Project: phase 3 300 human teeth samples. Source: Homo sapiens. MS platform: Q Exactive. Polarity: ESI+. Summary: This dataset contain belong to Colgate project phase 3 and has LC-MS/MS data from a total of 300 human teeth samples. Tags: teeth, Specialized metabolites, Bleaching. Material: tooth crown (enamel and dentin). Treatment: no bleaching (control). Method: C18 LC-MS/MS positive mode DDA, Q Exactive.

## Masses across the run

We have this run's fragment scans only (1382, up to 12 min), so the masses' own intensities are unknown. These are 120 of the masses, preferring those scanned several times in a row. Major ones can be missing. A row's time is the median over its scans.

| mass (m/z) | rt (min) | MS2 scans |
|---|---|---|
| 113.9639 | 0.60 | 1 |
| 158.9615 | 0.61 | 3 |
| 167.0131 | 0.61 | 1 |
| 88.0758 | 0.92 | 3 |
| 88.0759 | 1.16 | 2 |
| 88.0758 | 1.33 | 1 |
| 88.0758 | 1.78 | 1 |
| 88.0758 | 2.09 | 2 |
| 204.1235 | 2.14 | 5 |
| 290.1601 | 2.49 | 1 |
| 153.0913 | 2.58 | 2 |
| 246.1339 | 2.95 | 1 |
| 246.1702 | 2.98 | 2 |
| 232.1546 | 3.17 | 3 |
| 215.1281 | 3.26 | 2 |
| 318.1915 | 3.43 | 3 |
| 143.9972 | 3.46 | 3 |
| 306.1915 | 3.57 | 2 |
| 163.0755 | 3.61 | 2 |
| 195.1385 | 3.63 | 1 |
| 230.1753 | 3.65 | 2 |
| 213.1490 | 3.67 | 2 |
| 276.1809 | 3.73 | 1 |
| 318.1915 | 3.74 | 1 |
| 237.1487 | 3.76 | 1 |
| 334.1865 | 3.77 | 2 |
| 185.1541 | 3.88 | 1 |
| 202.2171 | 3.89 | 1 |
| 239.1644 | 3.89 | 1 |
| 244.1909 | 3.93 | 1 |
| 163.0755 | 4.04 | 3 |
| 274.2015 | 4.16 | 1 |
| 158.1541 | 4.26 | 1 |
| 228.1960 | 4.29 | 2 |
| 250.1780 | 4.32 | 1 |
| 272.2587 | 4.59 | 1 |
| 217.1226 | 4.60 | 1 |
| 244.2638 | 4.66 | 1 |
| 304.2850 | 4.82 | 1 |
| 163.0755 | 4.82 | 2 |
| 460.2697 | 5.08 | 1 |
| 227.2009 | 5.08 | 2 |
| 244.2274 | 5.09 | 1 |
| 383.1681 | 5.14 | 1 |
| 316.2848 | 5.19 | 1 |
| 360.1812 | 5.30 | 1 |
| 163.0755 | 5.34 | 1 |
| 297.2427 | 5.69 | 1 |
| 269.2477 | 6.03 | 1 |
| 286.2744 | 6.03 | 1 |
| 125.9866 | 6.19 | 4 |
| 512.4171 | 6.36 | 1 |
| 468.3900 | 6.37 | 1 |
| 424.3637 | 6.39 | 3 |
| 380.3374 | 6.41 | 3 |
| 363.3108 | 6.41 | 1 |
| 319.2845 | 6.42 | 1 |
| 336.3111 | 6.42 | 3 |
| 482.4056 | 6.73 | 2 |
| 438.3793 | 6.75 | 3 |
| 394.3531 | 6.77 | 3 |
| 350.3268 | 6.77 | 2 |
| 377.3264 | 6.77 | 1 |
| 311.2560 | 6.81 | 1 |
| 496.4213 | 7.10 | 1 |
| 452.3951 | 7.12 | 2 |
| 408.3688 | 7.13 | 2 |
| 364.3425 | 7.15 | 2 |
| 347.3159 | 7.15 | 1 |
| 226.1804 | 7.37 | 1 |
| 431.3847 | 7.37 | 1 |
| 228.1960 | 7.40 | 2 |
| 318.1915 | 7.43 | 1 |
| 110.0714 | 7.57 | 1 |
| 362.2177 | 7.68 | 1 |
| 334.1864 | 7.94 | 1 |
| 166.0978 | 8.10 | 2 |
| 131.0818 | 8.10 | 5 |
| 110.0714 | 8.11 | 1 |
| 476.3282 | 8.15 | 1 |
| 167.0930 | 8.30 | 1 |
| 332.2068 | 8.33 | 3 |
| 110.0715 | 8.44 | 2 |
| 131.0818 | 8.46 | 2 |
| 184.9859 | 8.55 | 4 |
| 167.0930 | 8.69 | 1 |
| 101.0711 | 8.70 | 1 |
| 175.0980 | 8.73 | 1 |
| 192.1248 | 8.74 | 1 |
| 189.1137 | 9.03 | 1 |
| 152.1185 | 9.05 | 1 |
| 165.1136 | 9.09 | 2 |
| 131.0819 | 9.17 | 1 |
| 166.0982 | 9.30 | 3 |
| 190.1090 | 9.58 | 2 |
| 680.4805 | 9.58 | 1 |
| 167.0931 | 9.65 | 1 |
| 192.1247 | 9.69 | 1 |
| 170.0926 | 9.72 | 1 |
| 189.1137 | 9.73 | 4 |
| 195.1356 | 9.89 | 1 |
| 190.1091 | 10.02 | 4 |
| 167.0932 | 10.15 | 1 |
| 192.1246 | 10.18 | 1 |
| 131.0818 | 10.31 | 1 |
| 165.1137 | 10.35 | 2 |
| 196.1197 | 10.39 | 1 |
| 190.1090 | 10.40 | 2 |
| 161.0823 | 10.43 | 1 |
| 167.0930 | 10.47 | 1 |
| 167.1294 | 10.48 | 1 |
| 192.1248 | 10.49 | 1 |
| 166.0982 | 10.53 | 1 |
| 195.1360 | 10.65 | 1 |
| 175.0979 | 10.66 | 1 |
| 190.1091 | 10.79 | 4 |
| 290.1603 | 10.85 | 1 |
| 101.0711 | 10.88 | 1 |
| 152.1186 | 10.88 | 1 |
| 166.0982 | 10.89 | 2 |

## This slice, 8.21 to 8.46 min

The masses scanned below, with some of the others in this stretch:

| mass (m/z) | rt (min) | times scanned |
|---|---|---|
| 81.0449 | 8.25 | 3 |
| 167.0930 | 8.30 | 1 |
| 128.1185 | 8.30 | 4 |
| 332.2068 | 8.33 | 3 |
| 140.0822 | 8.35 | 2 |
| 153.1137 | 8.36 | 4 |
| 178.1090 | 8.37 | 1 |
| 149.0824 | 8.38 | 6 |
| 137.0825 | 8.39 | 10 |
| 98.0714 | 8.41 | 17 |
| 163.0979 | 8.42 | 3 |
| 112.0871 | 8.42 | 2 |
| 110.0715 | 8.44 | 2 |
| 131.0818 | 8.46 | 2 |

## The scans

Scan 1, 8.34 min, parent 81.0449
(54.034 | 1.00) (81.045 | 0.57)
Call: Composition C4H5N2+; not identified further. Possibly formed in the source.
Fragment ions: m/z 54.034 C3H4N+ loss of HCN; m/z 81.045 C4H5N2+ (precursor)

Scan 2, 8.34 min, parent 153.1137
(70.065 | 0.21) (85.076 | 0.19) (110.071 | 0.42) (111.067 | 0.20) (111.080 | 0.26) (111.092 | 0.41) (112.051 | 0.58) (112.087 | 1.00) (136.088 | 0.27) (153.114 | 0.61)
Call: Composition C7H13N4+; not identified further.
Fragment ions: m/z 70.065 C4H8N+ loss of C3H5N3; m/z 85.076 C4H9N2+ loss of C3H4N2; m/z 110.071 C5H8N3+ loss of C2H5N; m/z 111.067 C4H7N4+ loss of C3H6; m/z 111.092 C6H11N2+ loss of CH2N2; m/z 112.087 C5H10N3+ loss of C2H3N; m/z 136.088 C7H10N3+ loss of NH3; m/z 153.114 C7H13N4+ (precursor)

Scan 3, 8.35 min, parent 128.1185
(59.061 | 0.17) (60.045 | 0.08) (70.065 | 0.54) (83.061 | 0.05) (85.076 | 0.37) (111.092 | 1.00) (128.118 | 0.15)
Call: Composition C6H14N3+; not identified further.
Possible structures for C6H13N3 [M+H]+ (probability): 0.10 2-(2-methyl-4,5-dihydroimidazol-1-yl)ethanamine, CC1=NCCN1CCN; 0.90 none of these
Fragment ions: m/z 59.061 C2H7N2+ loss of C4H7N; m/z 70.065 C4H8N+ loss of C2H6N2; m/z 83.061 C4H7N2+ loss of C2H7N; m/z 85.076 C4H9N2+ loss of C2H5N; m/z 111.092 C6H11N2+ loss of NH3; m/z 128.118 C6H14N3+ (precursor)

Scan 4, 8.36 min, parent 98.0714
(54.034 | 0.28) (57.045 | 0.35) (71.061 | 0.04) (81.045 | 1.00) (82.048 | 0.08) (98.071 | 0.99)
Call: Composition C4H8N3+; not identified further.
Fragment ions: m/z 54.034 C3H4N+ loss of CH4N2; m/z 57.045 C2H5N2+ loss of C2H3N; m/z 81.045 C4H5N2+ loss of NH3; m/z 98.071 C4H8N3+ (precursor)

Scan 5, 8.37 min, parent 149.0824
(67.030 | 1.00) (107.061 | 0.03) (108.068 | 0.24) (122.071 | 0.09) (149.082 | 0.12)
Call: Composition C7H9N4+; not identified further.
Fragment ions: m/z 67.030 C3H3N2+ loss of C4H6N2; m/z 108.068 C6H8N2+•; m/z 122.071 C6H8N3+ loss of HCN; m/z 149.082 C7H9N4+ (precursor)

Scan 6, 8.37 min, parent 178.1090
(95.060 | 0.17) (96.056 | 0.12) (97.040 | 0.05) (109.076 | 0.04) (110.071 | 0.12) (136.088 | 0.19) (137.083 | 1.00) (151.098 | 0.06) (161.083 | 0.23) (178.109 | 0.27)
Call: Composition C8H12N5+; not identified further.
Fragment ions: m/z 95.060 C5H7N2+ loss of C3H5N3; m/z 96.056 C4H6N3+ loss of C4H6N2; m/z 109.076 C6H9N2+ loss of C2H3N3; m/z 110.071 C5H8N3+ loss of C3H4N2; m/z 136.088 C7H10N3+ loss of CH2N2; m/z 137.083 C6H9N4+ loss of C2H3N; m/z 151.098 C7H11N4+ loss of HCN; m/z 161.083 C8H9N4+ loss of NH3; m/z 178.109 C8H12N5+ (precursor)

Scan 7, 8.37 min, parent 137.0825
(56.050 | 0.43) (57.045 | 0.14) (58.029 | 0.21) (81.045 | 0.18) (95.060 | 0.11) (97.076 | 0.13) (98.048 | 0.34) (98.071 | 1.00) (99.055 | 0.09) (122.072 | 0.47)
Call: Composition C6H9N4+; not identified further.
Fragment ions: m/z 56.050 C3H6N+ loss of C3H3N3; m/z 57.045 C2H5N2+ loss of C4H4N2; m/z 81.045 C4H5N2+ loss of C2H4N2; m/z 95.060 C5H7N2+ loss of CH2N2; m/z 97.076 C5H9N2+ loss of CN2; m/z 98.071 C4H8N3+ loss of C2HN

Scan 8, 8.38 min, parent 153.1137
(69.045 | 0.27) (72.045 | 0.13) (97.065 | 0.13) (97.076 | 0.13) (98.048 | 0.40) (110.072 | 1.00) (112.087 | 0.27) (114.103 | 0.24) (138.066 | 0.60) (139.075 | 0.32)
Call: Composition C7H13N4+; not identified further.
Fragment ions: m/z 69.045 C3H5N2+ loss of C4H8N2; m/z 97.076 C5H9N2+ loss of C2H4N2; m/z 110.072 C5H8N3+ loss of C2H5N; m/z 112.087 C5H10N3+ loss of C2H3N; m/z 114.103 C5H12N3+ loss of C2HN

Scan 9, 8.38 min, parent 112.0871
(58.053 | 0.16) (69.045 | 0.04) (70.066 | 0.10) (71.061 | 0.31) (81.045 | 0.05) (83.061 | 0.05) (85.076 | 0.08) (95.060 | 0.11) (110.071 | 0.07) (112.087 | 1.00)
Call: Composition C5H10N3+; not identified further.
Fragment ions: m/z 69.045 C3H5N2+ loss of C2H5N; m/z 70.066 C4H8N+ loss of CH2N2; m/z 71.061 C3H7N2+ loss of C2H3N; m/z 81.045 C4H5N2+ loss of CH5N; m/z 83.061 C4H7N2+ loss of CH3N; m/z 85.076 C4H9N2+ loss of HCN; m/z 95.060 C5H7N2+ loss of NH3; m/z 112.087 C5H10N3+ (precursor)

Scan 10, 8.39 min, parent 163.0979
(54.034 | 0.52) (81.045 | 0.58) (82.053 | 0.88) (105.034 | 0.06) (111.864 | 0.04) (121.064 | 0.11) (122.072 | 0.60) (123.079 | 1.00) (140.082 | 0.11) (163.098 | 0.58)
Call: Composition C8H11N4+; not identified further.
Fragment ions: m/z 54.034 C3H4N+; m/z 81.045 C4H5N2+ loss of C4H6N2; m/z 121.064 C6H7N3+•; m/z 122.072 C6H8N3+ loss of C2H3N; m/z 123.079 C6H9N3+•; m/z 163.098 C8H11N4+ (precursor)

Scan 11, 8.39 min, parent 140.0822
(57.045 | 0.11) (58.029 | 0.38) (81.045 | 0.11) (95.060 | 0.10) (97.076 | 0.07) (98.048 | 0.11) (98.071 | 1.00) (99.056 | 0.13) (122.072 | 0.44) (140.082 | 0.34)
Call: C6H10N3O+; most likely C6H9N3O as [M+H]+. No structure assigned.
Fragment ions: m/z 57.045 C2H5N2+ loss of C4H5NO; m/z 58.029 C2H4NO+ loss of C4H6N2; m/z 81.045 C4H5N2+ loss of C2H5NO; m/z 95.060 C5H7N2+ loss of CH3NO; m/z 97.076 C5H9N2+ loss of HNCO; m/z 98.071 C4H8N3+ loss of C2H2O; m/z 99.056 C4H7N2O+ loss of C2H3N; m/z 122.072 C6H8N3+ loss of H2O; m/z 140.082 C6H10N3O+ (precursor)

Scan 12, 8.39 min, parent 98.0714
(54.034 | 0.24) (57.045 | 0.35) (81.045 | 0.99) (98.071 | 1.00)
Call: Composition C4H8N3+; not identified further.
Fragment ions: m/z 54.034 C3H4N+ loss of CH4N2; m/z 57.045 C2H5N2+ loss of C2H3N; m/z 81.045 C4H5N2+ loss of NH3; m/z 98.071 C4H8N3+ (precursor)

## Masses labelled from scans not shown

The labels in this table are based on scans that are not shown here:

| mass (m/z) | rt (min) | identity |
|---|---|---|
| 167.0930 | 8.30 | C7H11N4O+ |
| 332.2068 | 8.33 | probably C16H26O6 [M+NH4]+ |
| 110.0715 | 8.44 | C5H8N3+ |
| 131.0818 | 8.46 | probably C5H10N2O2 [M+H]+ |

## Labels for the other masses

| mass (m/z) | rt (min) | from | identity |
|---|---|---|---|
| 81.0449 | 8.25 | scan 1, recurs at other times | C4H5N2+ (perhaps background, or a peak's tail) |
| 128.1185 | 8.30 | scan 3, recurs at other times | C6H14N3+ (perhaps background, or a peak's tail) |
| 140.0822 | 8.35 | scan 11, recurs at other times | probably C6H9N3O [M+H]+ (perhaps background, or a peak's tail) |
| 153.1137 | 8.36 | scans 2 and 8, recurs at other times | C7H13N4+ (perhaps background, or a peak's tail) |
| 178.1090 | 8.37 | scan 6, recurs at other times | C8H12N5+ (perhaps background, or a peak's tail) |
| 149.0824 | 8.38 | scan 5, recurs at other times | C7H9N4+ (perhaps background, or a peak's tail) |
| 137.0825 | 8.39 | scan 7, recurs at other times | C6H9N4+ (perhaps background, or a peak's tail) |
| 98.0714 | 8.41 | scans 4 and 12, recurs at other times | C4H8N3+ (perhaps background, or a peak's tail) |
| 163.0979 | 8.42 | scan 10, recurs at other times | C8H11N4+ (perhaps background, or a peak's tail) |
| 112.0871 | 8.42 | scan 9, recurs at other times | C5H10N3+ (perhaps background, or a peak's tail) |